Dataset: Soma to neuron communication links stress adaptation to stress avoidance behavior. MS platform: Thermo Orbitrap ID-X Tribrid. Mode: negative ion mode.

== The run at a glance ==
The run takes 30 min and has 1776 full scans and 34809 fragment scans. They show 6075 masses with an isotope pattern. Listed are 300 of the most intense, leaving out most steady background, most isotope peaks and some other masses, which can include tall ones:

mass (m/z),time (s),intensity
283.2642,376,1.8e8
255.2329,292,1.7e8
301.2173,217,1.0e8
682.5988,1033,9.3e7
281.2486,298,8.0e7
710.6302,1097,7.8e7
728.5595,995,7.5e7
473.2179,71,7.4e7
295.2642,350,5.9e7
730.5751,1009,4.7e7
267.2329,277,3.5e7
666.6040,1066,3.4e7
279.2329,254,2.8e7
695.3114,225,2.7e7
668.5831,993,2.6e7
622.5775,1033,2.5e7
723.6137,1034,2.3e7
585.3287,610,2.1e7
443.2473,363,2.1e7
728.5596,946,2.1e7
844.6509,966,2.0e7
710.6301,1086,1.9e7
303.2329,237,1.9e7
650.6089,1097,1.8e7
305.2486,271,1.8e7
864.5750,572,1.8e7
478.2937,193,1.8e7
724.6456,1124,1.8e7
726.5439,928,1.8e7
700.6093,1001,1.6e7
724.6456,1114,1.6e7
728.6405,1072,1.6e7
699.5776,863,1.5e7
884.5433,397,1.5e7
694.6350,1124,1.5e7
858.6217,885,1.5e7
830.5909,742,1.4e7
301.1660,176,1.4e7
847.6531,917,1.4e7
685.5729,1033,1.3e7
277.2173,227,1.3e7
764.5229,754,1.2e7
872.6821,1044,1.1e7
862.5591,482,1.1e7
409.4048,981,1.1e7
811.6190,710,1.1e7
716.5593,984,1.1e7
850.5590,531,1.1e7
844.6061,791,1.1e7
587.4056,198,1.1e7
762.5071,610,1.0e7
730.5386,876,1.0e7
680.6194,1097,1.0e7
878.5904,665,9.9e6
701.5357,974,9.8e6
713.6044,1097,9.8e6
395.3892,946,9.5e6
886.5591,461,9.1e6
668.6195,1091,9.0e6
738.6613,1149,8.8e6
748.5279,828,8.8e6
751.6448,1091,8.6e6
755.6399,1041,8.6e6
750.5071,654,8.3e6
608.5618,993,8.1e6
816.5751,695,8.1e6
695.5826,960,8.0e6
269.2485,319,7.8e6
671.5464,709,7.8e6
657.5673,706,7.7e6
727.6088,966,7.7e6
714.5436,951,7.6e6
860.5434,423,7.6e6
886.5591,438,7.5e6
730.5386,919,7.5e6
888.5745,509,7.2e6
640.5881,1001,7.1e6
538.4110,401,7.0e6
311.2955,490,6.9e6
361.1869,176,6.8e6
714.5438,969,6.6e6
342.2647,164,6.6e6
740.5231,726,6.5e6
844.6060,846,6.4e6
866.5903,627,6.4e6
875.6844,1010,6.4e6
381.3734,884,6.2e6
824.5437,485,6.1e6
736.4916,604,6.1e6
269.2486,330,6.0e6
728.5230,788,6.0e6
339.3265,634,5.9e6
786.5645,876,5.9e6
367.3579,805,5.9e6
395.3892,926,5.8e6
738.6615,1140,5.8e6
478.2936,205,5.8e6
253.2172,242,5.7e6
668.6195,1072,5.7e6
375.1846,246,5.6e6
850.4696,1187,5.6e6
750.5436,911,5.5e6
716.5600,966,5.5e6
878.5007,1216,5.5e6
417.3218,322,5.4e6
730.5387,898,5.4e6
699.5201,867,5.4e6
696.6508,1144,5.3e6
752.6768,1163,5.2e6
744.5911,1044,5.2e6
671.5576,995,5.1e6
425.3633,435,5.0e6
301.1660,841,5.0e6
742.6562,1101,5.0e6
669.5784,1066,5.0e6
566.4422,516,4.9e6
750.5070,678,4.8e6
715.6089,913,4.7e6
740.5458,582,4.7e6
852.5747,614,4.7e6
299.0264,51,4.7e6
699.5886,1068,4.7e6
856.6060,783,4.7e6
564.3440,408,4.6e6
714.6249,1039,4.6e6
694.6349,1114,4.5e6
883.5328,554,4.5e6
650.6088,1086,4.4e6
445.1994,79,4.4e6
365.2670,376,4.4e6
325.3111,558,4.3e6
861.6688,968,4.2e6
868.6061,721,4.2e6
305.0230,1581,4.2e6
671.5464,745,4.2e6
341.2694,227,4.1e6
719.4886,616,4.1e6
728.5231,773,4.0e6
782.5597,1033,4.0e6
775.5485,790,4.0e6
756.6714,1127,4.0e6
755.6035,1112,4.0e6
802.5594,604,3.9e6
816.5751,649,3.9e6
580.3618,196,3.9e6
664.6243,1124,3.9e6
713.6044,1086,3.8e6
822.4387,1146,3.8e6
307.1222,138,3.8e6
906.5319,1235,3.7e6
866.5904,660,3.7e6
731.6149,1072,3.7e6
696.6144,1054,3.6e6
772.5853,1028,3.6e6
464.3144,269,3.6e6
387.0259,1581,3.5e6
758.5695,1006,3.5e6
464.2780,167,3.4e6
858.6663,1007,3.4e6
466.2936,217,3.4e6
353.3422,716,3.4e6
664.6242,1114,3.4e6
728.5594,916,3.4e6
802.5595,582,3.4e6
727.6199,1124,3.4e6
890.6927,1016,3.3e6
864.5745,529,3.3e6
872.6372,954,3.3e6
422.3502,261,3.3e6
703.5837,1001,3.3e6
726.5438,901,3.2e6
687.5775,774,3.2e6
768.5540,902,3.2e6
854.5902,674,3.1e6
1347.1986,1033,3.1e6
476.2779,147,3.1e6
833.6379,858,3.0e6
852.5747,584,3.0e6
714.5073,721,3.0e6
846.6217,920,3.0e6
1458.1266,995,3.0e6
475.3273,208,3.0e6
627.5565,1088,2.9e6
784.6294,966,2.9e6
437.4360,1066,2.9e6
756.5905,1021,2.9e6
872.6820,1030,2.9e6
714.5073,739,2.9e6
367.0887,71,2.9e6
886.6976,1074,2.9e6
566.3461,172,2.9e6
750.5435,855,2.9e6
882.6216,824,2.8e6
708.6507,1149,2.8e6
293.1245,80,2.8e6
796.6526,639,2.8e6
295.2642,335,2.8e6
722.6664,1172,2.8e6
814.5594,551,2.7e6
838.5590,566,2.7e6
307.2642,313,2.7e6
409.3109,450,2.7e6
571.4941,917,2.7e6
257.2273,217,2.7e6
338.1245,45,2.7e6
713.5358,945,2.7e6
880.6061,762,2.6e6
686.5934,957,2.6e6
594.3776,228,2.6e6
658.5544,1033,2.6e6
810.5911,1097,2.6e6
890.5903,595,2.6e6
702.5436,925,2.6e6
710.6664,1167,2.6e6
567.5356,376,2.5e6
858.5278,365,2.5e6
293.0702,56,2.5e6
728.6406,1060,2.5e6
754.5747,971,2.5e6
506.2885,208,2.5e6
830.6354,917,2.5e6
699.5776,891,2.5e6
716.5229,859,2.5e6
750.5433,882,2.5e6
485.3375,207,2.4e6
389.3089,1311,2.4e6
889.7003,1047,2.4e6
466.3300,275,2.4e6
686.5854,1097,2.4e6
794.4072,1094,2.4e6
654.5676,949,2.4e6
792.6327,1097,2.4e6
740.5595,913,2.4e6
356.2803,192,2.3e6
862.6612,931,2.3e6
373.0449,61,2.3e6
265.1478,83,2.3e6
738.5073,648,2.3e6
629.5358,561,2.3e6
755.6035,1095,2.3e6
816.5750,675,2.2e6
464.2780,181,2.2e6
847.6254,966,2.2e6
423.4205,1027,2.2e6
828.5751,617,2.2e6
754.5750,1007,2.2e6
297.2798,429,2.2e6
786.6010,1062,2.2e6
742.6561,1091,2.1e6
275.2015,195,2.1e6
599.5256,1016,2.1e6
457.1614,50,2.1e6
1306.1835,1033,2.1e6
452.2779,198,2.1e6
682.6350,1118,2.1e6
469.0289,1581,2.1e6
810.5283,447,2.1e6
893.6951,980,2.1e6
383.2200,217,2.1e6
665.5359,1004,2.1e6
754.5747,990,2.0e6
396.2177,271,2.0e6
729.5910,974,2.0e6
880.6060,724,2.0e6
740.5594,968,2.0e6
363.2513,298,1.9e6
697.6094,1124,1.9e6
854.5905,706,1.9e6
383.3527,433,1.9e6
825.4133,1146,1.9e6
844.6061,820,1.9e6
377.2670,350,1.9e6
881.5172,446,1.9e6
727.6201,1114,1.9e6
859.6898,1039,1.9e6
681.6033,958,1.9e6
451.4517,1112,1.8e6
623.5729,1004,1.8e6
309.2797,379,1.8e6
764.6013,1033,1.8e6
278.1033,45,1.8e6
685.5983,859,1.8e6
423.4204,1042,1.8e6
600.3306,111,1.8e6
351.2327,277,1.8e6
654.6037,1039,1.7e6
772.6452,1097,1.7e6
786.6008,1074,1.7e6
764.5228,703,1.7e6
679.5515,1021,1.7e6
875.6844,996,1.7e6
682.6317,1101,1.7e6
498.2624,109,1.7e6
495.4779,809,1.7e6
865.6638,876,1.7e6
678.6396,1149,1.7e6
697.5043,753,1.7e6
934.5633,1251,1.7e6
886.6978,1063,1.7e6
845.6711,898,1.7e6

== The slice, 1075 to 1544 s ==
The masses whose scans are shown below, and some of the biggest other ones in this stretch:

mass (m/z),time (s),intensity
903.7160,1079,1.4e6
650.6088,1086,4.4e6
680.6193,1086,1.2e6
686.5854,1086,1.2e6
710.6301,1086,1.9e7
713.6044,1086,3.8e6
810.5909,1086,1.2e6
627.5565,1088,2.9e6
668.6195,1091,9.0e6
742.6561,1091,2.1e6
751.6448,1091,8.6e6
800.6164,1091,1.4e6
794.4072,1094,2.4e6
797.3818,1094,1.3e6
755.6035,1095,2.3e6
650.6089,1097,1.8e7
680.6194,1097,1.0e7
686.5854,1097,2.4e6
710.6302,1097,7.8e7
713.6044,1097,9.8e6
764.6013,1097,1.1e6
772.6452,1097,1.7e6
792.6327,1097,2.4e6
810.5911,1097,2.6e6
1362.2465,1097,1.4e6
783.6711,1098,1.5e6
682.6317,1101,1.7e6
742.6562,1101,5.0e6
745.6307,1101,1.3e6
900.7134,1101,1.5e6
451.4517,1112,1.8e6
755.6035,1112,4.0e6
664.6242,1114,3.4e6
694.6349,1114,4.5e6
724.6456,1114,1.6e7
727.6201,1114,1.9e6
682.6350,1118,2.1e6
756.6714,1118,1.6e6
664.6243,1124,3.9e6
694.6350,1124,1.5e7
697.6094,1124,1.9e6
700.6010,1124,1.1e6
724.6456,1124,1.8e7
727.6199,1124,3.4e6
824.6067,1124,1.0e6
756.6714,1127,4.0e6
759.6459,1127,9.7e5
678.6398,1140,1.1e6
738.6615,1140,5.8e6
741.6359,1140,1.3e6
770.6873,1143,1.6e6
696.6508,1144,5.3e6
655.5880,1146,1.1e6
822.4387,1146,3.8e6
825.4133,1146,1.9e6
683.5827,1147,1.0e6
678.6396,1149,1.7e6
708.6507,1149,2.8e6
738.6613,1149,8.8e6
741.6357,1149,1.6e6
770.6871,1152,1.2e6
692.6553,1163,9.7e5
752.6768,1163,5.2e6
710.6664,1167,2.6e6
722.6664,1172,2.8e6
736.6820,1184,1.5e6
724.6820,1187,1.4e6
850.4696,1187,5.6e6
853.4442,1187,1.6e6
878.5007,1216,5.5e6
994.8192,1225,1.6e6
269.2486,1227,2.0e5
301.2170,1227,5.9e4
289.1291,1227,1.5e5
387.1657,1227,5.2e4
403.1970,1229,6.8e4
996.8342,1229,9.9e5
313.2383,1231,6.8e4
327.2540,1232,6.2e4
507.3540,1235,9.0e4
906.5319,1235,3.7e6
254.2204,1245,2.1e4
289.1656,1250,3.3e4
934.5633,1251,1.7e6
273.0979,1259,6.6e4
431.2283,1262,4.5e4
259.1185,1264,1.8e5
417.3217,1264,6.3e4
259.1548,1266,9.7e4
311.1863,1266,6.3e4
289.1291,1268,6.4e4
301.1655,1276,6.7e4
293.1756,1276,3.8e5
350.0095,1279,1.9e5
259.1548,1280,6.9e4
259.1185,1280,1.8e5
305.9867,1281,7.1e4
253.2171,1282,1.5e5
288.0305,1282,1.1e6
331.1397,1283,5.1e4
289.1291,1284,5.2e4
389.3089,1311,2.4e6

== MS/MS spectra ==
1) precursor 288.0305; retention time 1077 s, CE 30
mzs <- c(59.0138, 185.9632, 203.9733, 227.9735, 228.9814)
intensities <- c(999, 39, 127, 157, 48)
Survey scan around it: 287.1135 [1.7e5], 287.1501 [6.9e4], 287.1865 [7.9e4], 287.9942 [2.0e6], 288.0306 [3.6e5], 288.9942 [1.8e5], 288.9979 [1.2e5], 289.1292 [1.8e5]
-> Ranked ion formulas (unconfirmed): C11H12Cl2N3O2- 0.38. The spectrum may be mixed.

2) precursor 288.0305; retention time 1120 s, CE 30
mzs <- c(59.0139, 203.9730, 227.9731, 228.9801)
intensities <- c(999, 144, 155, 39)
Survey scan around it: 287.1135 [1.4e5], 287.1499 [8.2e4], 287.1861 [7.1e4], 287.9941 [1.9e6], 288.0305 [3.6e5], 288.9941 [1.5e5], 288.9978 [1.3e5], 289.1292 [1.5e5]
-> Ranked ion formulas (unconfirmed): C7H15NO7PS- 0.10. The spectrum may be mixed.

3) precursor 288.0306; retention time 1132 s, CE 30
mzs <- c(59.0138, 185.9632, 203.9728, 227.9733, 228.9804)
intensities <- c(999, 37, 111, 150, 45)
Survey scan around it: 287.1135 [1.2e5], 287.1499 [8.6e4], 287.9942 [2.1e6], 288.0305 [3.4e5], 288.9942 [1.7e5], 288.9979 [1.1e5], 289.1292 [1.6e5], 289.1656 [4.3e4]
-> Ranked ion formulas (unconfirmed): C7H15NO7PS- 0.12. The spectrum may be mixed.

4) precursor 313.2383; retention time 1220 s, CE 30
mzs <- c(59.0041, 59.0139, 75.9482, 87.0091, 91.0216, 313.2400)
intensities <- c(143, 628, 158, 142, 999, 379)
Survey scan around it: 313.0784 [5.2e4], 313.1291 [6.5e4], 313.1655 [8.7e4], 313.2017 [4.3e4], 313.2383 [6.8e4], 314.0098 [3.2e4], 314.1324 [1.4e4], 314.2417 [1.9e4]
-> Tentative composition C18H33O4-. The spectrum may be mixed.

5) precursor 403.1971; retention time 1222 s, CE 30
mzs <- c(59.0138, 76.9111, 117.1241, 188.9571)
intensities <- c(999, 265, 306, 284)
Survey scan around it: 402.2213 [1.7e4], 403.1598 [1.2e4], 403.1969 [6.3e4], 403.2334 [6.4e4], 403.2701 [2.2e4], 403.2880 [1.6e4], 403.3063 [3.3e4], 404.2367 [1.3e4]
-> Ion formula C19H31O9-; adduct and structure open. A better scan would help confirm this. The spectrum may be mixed.
Fragment ions: 59.0138: C2H3O2-

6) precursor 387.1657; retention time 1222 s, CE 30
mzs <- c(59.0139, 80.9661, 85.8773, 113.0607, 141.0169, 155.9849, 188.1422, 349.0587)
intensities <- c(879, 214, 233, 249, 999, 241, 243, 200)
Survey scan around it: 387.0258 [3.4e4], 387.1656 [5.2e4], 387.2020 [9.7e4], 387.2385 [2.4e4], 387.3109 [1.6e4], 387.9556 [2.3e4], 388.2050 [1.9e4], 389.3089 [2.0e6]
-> Tentative composition C18H27O9-. A better scan would help confirm this. Much of the strong signal is not assigned to this ion. The spectrum may be mixed.

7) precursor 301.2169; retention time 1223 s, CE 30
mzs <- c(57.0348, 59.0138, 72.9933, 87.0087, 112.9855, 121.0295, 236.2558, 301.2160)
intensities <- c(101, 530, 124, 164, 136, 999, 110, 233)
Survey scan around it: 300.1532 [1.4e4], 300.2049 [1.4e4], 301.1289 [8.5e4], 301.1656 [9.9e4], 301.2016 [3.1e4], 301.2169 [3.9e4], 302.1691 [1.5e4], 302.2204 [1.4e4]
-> C20H29O2-; most likely C20H30O2 as [M-H]-. No structure assigned.
Fragment ions: 301.2160: C20H29O2- precursor; 121.0295: C7H5O2- loss of C13H24; 59.0138: C2H3O2-; 57.0348: C3H5O-

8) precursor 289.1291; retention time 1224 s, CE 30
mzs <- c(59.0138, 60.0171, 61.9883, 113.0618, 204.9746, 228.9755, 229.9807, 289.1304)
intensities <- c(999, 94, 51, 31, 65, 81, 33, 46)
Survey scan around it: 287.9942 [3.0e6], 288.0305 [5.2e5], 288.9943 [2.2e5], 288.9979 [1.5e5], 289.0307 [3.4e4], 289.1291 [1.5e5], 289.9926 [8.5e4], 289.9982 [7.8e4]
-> Ion formula C13H21O7-; adduct and structure open. This ion alone may not settle the call.
Fragment ions: 289.1304: C13H21O7- precursor; 59.0138: C2H3O2-

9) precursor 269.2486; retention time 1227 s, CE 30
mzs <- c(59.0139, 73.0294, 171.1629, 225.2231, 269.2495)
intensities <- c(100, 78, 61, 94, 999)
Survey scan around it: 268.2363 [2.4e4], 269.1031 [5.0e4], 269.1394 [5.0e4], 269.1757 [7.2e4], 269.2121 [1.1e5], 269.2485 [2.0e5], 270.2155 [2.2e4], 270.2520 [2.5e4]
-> Ion formula C17H33O2-; adduct and structure open. Possibly formed in the source.
Fragment ions: 269.2495: C17H33O2- precursor; 225.2231: C15H29O- loss of C2H4O; 73.0294: C3H5O2- loss of C14H28; 59.0139: C2H3O2-

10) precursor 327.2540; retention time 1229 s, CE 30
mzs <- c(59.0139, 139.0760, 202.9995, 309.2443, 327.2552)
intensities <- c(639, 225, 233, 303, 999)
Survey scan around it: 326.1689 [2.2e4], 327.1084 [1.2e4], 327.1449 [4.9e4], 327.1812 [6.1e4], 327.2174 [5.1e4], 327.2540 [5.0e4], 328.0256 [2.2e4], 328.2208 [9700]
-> Ion formula C19H35O4-; adduct and structure open.
Fragment ions: 327.2552: C19H35O4- precursor; 309.2443: C19H33O3- loss of H2O; 139.0760: C8H11O2- loss of C11H24O2; 59.0139: C2H3O2-

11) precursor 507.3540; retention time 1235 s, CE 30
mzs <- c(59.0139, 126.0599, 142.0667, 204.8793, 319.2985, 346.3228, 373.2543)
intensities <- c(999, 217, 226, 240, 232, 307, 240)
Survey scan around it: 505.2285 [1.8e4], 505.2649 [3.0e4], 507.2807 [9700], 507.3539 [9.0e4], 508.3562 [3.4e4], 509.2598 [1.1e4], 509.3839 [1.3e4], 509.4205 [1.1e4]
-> Unknown.

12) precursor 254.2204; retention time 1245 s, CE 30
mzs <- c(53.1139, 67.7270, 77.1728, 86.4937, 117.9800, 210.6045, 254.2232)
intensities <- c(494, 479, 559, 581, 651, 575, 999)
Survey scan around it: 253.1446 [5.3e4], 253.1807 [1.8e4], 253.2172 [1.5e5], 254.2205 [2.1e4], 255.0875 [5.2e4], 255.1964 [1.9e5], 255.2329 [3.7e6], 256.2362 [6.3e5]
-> Ion formula C16H29O2-; adduct and structure open. What was isolated is the M+1 isotope of that ion. The spectrum may be mixed.

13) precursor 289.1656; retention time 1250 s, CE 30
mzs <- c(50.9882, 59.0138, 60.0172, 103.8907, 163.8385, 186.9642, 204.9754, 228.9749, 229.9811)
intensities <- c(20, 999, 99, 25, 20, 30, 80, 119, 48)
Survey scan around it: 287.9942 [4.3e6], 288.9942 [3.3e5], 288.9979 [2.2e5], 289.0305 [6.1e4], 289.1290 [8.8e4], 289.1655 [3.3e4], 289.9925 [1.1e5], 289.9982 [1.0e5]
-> Tentative composition C14H25O6-. This ion alone may not settle the call. The spectrum may be mixed.
Fragment ions: 59.0138: C2H3O2-

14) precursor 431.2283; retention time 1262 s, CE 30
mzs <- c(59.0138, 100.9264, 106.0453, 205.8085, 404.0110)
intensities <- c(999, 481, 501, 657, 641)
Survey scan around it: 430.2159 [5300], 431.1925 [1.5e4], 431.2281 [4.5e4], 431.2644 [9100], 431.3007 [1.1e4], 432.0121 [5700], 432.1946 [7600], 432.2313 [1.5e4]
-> Tentative composition C21H35O9-. This ion alone may not settle the call. Much of the strong signal is not assigned to this ion.

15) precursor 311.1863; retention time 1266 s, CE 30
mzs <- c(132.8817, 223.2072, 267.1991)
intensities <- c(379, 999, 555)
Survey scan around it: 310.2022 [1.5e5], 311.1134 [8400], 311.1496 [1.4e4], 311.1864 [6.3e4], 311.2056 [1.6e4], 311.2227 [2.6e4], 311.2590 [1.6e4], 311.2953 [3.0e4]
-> Ion formula C17H27O5-; adduct and structure open.
Fragment ions: 223.2072: C15H27O- loss of C2O4

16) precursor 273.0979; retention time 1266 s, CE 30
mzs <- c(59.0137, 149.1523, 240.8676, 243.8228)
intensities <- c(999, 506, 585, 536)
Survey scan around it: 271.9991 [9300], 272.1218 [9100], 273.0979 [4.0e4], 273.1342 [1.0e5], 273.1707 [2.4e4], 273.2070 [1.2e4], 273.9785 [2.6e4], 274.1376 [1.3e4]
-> Tentative composition C12H17O7-. A better scan would help confirm this. The spectrum may be mixed.

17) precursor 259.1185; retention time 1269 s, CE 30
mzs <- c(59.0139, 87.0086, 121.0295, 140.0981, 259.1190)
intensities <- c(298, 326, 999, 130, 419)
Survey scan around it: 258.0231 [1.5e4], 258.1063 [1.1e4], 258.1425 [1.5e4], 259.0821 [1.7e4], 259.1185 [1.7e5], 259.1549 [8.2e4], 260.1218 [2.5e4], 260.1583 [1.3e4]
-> Ion formula C12H19O6-; adduct and structure open.
Fragment ions: 259.1190: C12H19O6- precursor; 121.0295: C7H5O2-; 87.0086: C3H3O3- loss of C9H16O3; 59.0139: C2H3O2-

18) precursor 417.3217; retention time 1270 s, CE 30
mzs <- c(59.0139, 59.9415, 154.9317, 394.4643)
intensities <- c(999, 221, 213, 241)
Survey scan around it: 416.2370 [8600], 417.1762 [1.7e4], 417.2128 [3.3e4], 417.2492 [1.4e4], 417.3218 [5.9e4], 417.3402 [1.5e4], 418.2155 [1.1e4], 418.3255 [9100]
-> Ion formula C23H45O6-; adduct and structure open.
Fragment ions: 59.0139: C2H3O2-

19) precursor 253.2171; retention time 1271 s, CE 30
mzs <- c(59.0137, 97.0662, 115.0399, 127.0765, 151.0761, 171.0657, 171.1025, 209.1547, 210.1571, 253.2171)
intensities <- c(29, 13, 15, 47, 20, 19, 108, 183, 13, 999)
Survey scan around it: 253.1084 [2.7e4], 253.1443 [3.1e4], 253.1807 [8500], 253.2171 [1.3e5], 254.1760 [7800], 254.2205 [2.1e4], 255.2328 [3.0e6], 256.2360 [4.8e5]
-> C16H29O2-; most likely C16H30O2 as [M-H]-. No structure assigned. Likely class: Fatty Acyls.
Fragment ions: 253.2171: C16H29O2- precursor; 209.1547: C13H21O2- loss of C3H8; 127.0765: C7H11O2- loss of C9H18; 97.0662: C6H9O- loss of C10H20O; 59.0137: C2H3O2- loss of C14H26

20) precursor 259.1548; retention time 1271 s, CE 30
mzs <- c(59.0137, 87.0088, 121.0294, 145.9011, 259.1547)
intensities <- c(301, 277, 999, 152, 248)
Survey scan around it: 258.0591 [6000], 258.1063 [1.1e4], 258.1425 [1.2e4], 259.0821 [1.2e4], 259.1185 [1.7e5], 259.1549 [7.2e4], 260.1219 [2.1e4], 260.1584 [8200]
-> Ion formula C13H23O5-; adduct and structure open.
Fragment ions: 259.1547: C13H23O5- precursor; 121.0294: C7H5O2-; 87.0088: C3H3O3- loss of C10H20O2; 59.0137: C2H3O2-

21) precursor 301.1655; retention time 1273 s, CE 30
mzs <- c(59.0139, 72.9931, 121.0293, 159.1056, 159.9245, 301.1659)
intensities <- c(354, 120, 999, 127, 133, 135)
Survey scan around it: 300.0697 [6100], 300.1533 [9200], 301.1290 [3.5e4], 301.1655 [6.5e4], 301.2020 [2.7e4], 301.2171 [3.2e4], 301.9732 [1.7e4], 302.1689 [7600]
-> Ion formula C15H25O6-; adduct and structure open.
Fragment ions: 301.1659: C15H25O6- precursor; 121.0293: C7H5O2-; 72.9931: C2HO3-; 59.0139: C2H3O2-

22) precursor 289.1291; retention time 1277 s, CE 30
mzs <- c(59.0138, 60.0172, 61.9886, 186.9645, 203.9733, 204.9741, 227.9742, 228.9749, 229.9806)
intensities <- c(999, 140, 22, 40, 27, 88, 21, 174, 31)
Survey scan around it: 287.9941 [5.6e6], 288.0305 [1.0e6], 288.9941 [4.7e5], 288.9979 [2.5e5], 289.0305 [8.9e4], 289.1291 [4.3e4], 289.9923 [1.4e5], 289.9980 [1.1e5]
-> Ion formula C13H21O7-; adduct and structure open. This ion alone may not settle the call.
Fragment ions: 59.0138: C2H3O2-

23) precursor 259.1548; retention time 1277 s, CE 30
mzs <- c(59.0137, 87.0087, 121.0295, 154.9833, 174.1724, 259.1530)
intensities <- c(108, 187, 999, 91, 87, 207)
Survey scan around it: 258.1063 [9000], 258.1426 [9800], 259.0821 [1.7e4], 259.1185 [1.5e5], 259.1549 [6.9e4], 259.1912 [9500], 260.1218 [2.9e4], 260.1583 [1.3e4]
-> Ion formula C13H23O5-; adduct and structure open.
Fragment ions: 259.1530: C13H23O5- precursor; 121.0295: C7H5O2-; 87.0087: C3H3O3- loss of C10H20O2; 59.0137: C2H3O2-

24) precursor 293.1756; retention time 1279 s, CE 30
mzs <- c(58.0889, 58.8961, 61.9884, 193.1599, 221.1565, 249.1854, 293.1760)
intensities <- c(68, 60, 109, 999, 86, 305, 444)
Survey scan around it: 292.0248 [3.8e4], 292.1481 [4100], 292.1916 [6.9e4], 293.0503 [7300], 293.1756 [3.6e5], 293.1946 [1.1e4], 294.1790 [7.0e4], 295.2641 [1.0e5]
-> Ion formula C17H25O4-; adduct and structure open.
Fragment ions: 293.1760: C17H25O4- precursor; 249.1854: C16H25O2- loss of CO2; 193.1599: C13H21O- loss of C4H4O3

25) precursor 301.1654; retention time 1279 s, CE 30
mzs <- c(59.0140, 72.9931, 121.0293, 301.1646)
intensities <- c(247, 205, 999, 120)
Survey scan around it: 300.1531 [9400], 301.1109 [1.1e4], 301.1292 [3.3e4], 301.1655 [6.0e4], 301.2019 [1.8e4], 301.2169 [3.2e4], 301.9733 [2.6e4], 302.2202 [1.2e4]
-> Ion formula C15H25O6-; adduct and structure open.
Fragment ions: 301.1646: C15H25O6- precursor; 121.0293: C7H5O2-; 72.9931: C2HO3-; 59.0140: C2H3O2-

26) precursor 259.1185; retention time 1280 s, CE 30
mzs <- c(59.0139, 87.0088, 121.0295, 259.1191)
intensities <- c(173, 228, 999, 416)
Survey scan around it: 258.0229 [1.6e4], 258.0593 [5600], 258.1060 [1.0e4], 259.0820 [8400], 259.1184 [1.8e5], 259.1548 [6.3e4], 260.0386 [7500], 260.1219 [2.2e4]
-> Ion formula C12H19O6-; adduct and structure open.
Fragment ions: 259.1191: C12H19O6- precursor; 121.0295: C7H5O2-; 87.0088: C3H3O3- loss of C9H16O3; 59.0139: C2H3O2-

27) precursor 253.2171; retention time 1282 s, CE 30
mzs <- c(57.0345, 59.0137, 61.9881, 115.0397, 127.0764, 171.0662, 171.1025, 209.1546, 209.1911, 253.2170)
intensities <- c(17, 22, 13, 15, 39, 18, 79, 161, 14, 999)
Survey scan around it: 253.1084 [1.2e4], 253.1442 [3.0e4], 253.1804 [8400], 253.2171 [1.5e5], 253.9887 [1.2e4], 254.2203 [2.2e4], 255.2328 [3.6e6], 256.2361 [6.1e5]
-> C16H29O2-; most likely C16H30O2 as [M-H]-. No structure assigned. Likely class: Fatty Acyls.
Fragment ions: 253.2170: C16H29O2- precursor; 209.1911: C14H25O- loss of C2H4O; 209.1546: C13H21O2- loss of C3H8; 127.0764: C7H11O2- loss of C9H18; 59.0137: C2H3O2- loss of C14H26; 57.0345: C3H5O- loss of C13H24O

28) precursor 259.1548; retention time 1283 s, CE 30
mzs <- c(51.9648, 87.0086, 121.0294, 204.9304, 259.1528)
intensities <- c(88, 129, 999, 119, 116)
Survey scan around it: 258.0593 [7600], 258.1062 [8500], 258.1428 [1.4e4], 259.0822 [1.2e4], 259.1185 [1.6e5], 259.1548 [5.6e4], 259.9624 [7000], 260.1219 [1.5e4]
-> Ion formula C13H23O5-; adduct and structure open.
Fragment ions: 259.1528: C13H23O5- precursor; 121.0294: C7H5O2-; 87.0086: C3H3O3- loss of C10H20O2

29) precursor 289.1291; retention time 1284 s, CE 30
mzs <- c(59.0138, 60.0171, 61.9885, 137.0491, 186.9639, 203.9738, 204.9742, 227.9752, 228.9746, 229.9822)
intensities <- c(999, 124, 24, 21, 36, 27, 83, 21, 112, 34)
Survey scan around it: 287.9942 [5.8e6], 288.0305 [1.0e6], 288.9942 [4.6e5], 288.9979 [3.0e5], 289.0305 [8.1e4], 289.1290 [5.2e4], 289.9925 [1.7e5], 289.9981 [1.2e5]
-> Ion formula C13H21O7-; adduct and structure open. This ion alone may not settle the call.
Fragment ions: 59.0138: C2H3O2-

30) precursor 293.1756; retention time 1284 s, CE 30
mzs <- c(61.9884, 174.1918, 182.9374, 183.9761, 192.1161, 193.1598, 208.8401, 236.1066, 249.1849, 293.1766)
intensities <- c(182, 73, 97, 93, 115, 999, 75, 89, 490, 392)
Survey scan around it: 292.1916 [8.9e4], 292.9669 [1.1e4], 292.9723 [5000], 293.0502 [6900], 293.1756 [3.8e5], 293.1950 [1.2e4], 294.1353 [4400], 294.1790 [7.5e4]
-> Ion formula C17H25O4-; adduct and structure open.
Fragment ions: 293.1766: C17H25O4- precursor; 193.1598: C13H21O- loss of C4H4O3; 192.1161: C12H16O2-•

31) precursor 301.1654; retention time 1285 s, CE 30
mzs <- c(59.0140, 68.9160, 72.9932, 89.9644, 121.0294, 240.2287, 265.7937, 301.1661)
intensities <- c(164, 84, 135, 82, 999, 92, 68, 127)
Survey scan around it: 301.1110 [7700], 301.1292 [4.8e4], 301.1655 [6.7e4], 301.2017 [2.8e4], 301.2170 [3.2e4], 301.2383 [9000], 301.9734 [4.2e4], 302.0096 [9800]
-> Ion formula C15H25O6-; adduct and structure open.
Fragment ions: 301.1661: C15H25O6- precursor; 121.0294: C7H5O2-; 72.9932: C2HO3-; 59.0140: C2H3O2-

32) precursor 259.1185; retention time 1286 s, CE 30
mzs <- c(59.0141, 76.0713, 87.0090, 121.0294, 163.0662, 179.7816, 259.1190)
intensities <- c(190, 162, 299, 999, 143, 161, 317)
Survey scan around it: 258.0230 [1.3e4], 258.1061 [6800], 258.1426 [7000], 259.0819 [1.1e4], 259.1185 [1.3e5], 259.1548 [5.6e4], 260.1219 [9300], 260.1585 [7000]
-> Ion formula C12H19O6-; adduct and structure open.
Fragment ions: 259.1190: C12H19O6- precursor; 121.0294: C7H5O2-; 87.0090: C3H3O3- loss of C9H16O3; 59.0141: C2H3O2-

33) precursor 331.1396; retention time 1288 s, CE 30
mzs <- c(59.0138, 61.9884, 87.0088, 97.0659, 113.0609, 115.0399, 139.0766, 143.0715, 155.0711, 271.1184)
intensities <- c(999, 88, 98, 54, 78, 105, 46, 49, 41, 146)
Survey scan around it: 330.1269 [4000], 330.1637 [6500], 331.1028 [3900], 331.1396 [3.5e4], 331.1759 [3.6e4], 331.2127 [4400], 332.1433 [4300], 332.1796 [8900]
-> Ion formula C15H23O8-; adduct and structure open.
Fragment ions: 271.1184: C13H19O6- loss of C2H4O2; 155.0711: C8H11O3- loss of C7H12O5; 143.0715: C7H11O3- loss of C8H12O5; 139.0766: C8H11O2- loss of C7H12O6; 115.0399: C5H7O3-; 113.0609: C6H9O2-; 97.0659: C6H9O-; 87.0088: C3H3O3-; 59.0138: C2H3O2-

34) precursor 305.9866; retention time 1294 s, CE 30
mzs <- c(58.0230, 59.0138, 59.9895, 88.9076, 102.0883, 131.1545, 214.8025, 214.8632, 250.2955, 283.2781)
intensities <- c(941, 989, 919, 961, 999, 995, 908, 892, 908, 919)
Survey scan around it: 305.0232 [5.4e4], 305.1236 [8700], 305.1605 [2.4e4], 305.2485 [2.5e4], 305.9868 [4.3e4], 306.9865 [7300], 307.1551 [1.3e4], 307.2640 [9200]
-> Reads as inorganic or metal-containing ion. A better scan would help confirm this. The spectrum may be mixed.

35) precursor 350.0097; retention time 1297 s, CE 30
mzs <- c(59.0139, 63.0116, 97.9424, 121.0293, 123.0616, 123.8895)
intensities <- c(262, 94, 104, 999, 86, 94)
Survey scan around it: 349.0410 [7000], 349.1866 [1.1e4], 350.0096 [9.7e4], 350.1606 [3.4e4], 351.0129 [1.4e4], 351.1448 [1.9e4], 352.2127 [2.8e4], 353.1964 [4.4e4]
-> Not annotated.

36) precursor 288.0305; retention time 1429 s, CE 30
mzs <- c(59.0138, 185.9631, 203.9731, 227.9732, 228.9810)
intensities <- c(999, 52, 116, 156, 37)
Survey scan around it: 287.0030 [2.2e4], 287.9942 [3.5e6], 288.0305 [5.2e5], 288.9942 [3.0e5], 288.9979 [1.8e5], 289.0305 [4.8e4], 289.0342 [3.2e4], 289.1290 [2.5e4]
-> Ranked ion formulas (unconfirmed): C7H15NO7PS- 0.19. The spectrum may be mixed.

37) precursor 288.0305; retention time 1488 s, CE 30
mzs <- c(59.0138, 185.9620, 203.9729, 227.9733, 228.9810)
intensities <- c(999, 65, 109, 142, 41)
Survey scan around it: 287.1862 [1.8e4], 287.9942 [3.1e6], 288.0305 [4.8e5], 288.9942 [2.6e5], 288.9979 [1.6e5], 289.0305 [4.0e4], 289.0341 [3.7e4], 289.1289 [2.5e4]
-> Ranked ion formulas (unconfirmed): C7H15NO7PS- 0.11. The spectrum may be mixed.

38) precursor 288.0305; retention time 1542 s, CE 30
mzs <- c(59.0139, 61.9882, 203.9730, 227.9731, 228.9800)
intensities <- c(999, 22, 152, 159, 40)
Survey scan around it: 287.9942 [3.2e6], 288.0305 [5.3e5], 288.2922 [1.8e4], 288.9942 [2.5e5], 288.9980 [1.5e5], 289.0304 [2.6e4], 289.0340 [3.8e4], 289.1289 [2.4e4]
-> Ranked ion formulas (unconfirmed): C7H15NO7PS- 0.12. The spectrum may be mixed.

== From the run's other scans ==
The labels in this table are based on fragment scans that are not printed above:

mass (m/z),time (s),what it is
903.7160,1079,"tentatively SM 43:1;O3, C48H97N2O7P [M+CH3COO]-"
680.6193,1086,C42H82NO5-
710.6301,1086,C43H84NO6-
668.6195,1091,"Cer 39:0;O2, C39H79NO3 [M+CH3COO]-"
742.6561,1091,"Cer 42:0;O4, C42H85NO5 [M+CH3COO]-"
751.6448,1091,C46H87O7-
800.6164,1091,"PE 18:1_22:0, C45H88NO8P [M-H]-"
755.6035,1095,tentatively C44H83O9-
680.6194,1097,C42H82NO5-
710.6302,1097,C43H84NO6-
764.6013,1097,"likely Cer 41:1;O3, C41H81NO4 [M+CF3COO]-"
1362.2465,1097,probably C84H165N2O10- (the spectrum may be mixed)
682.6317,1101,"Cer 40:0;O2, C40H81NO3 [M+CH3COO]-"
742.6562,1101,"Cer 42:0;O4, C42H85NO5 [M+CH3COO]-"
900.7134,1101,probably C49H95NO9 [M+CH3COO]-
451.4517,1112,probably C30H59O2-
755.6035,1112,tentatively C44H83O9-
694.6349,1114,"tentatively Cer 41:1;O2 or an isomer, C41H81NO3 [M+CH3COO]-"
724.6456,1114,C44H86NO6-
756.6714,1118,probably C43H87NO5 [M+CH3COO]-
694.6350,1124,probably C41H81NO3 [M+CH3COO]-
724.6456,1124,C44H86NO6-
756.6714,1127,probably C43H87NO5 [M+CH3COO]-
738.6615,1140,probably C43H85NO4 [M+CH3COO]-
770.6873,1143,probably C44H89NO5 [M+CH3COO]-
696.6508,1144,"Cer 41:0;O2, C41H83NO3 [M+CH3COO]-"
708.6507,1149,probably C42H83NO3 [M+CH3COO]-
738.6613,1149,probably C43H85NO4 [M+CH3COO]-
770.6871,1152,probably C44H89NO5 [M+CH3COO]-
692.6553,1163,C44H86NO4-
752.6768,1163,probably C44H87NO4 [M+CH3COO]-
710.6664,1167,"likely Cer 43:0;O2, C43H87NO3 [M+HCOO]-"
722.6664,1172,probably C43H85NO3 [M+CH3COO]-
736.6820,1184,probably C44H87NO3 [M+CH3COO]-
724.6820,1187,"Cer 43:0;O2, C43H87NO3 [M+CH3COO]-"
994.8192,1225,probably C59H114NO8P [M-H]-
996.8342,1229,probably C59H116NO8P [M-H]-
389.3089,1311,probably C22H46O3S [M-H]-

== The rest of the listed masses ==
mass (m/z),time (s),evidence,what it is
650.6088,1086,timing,probably [M-H]- of the molecule that gives 710.6301 (C41H81NO4)
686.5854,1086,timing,probably [M+Cl]- of the molecule that gives 710.6301 (C41H81NO4)
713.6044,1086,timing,probably [M+NO3]- of the molecule that gives 710.6301 (C41H81NO4)
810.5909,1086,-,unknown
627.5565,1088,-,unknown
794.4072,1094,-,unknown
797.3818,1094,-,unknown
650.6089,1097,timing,probably [M-H]- of the molecule that gives 764.6013 (likely Cer 41:1;O3)
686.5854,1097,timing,probably [M+Cl]- of the molecule that gives 764.6013 (likely Cer 41:1;O3)
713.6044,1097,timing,probably [M+NO3]- of the molecule that gives 764.6013 (likely Cer 41:1;O3)
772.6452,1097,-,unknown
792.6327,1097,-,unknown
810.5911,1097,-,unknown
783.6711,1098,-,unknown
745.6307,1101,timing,probably [M+NO3]- of the molecule that gives 742.6562 (Cer 42:0;O4)
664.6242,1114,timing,probably [M-H]- of the molecule that gives 724.6456 (C42H83NO4)
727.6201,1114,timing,probably [M+NO3]- of the molecule that gives 724.6456 (C42H83NO4)
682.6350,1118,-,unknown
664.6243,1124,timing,probably [M-H]- of the molecule that gives 724.6456 (C42H83NO4)
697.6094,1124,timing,probably [M+NO3]- of the molecule that gives 694.6350 (C41H81NO3)
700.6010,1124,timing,probably [M+Cl]- of the molecule that gives 724.6456 (C42H83NO4)
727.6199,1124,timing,probably [M+NO3]- of the molecule that gives 724.6456 (C42H83NO4)
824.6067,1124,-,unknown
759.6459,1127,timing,probably [M+NO3]- of the molecule that gives 756.6714 (C43H87NO5)
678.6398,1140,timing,probably [M-H]- of the molecule that gives 738.6615 (C43H85NO4)
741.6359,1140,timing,probably [M+NO3]- of the molecule that gives 738.6615 (C43H85NO4)
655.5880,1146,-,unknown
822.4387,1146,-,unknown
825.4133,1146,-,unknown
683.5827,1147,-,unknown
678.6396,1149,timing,probably [M-H]- of the molecule that gives 738.6613 (C43H85NO4)
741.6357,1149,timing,probably [M+NO3]- of the molecule that gives 738.6613 (C43H85NO4)
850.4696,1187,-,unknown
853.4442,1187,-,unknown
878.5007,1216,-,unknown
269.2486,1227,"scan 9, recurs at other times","C17H33O2- (perhaps background, or a peak's tail)"
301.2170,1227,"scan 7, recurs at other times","probably C20H30O2 [M-H]- (perhaps background, or a peak's tail)"
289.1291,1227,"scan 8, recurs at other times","probably C13H21O7- (perhaps background, or a peak's tail)"
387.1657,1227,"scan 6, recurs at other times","tentatively C18H27O9- (the spectrum may be mixed) (perhaps background, or a peak's tail)"
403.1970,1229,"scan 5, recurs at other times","probably C19H31O9- (the spectrum may be mixed) (perhaps background, or a peak's tail)"
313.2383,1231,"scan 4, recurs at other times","tentatively C18H33O4- (the spectrum may be mixed) (perhaps background, or a peak's tail)"
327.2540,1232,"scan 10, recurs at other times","C19H35O4- (perhaps background, or a peak's tail)"
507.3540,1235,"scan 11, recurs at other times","unknown (perhaps background, or a peak's tail)"
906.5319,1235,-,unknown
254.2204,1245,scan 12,perhaps an isotope peak of C16H29O2-
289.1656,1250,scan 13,tentatively C14H25O6- (the spectrum may be mixed)
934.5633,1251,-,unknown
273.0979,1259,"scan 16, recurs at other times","tentatively C12H17O7- (the spectrum may be mixed) (perhaps background, or a peak's tail)"
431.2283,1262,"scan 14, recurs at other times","tentatively C21H35O9- (the spectrum may be mixed) (perhaps background, or a peak's tail)"
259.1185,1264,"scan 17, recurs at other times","C12H19O6- (perhaps background, or a peak's tail)"
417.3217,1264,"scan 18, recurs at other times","C23H45O6- (perhaps background, or a peak's tail)"
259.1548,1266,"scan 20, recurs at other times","C13H23O5- (perhaps background, or a peak's tail)"
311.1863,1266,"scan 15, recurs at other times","C17H27O5- (perhaps background, or a peak's tail)"
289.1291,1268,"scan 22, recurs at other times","probably C13H21O7- (perhaps background, or a peak's tail)"
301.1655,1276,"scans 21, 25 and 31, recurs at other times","C15H25O6- (perhaps background, or a peak's tail)"
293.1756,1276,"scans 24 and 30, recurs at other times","C17H25O4- (perhaps background, or a peak's tail)"
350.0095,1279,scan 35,unknown
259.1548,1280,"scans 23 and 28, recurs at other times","C13H23O5- (perhaps background, or a peak's tail)"
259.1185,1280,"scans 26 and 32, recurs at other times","C12H19O6- (perhaps background, or a peak's tail)"
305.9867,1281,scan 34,probably an inorganic or metal-containing ion
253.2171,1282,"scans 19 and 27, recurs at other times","probably C16H30O2 [M-H]- (perhaps background, or a peak's tail)"
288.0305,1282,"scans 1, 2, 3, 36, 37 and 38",unknown
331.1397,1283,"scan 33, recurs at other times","C15H23O8- (perhaps background, or a peak's tail)"
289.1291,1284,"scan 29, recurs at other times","probably C13H21O7- (perhaps background, or a peak's tail)"

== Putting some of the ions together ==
- At 1086 s, 4 masses probably come from one molecule, C41H81NO4: 710.6301 [M+CH3COO]-, 650.6088 [M-H]-, 686.5854 [M+Cl]- and 713.6044 [M+NO3]-.
- At 1097 s, 4 masses probably come from one molecule, likely Cer 41:1;O3 (C41H81NO4): 764.6013 [M+CF3COO]-, 650.6089 [M-H]-, 686.5854 [M+Cl]- and 713.6044 [M+NO3]-.
- At 1101 s, 2 masses probably come from one molecule, Cer 42:0;O4 (C42H85NO5): 742.6562 [M+CH3COO]- and 745.6307 [M+NO3]-.
- At 1114 s, 3 masses probably come from one molecule, C42H83NO4: 724.6456 [M+CH3COO]-, 664.6242 [M-H]- and 727.6201 [M+NO3]-.
- At 1124 s, 2 masses probably come from one molecule, C41H81NO3: 694.6350 [M+CH3COO]- and 697.6094 [M+NO3]-.
- At 1124 s, 4 masses probably come from one molecule, C42H83NO4: 724.6456 [M+CH3COO]-, 664.6243 [M-H]-, 700.6010 [M+Cl]- and 727.6199 [M+NO3]-.
- At 1127 s, 2 masses probably come from one molecule, C43H87NO5: 756.6714 [M+CH3COO]- and 759.6459 [M+NO3]-.
- At 1140 s, 3 masses probably come from one molecule, C43H85NO4: 738.6615 [M+CH3COO]-, 678.6398 [M-H]- and 741.6359 [M+NO3]-.
- At 1149 s, 3 masses probably come from one molecule, C43H85NO4: 738.6613 [M+CH3COO]-, 678.6396 [M-H]- and 741.6357 [M+NO3]-.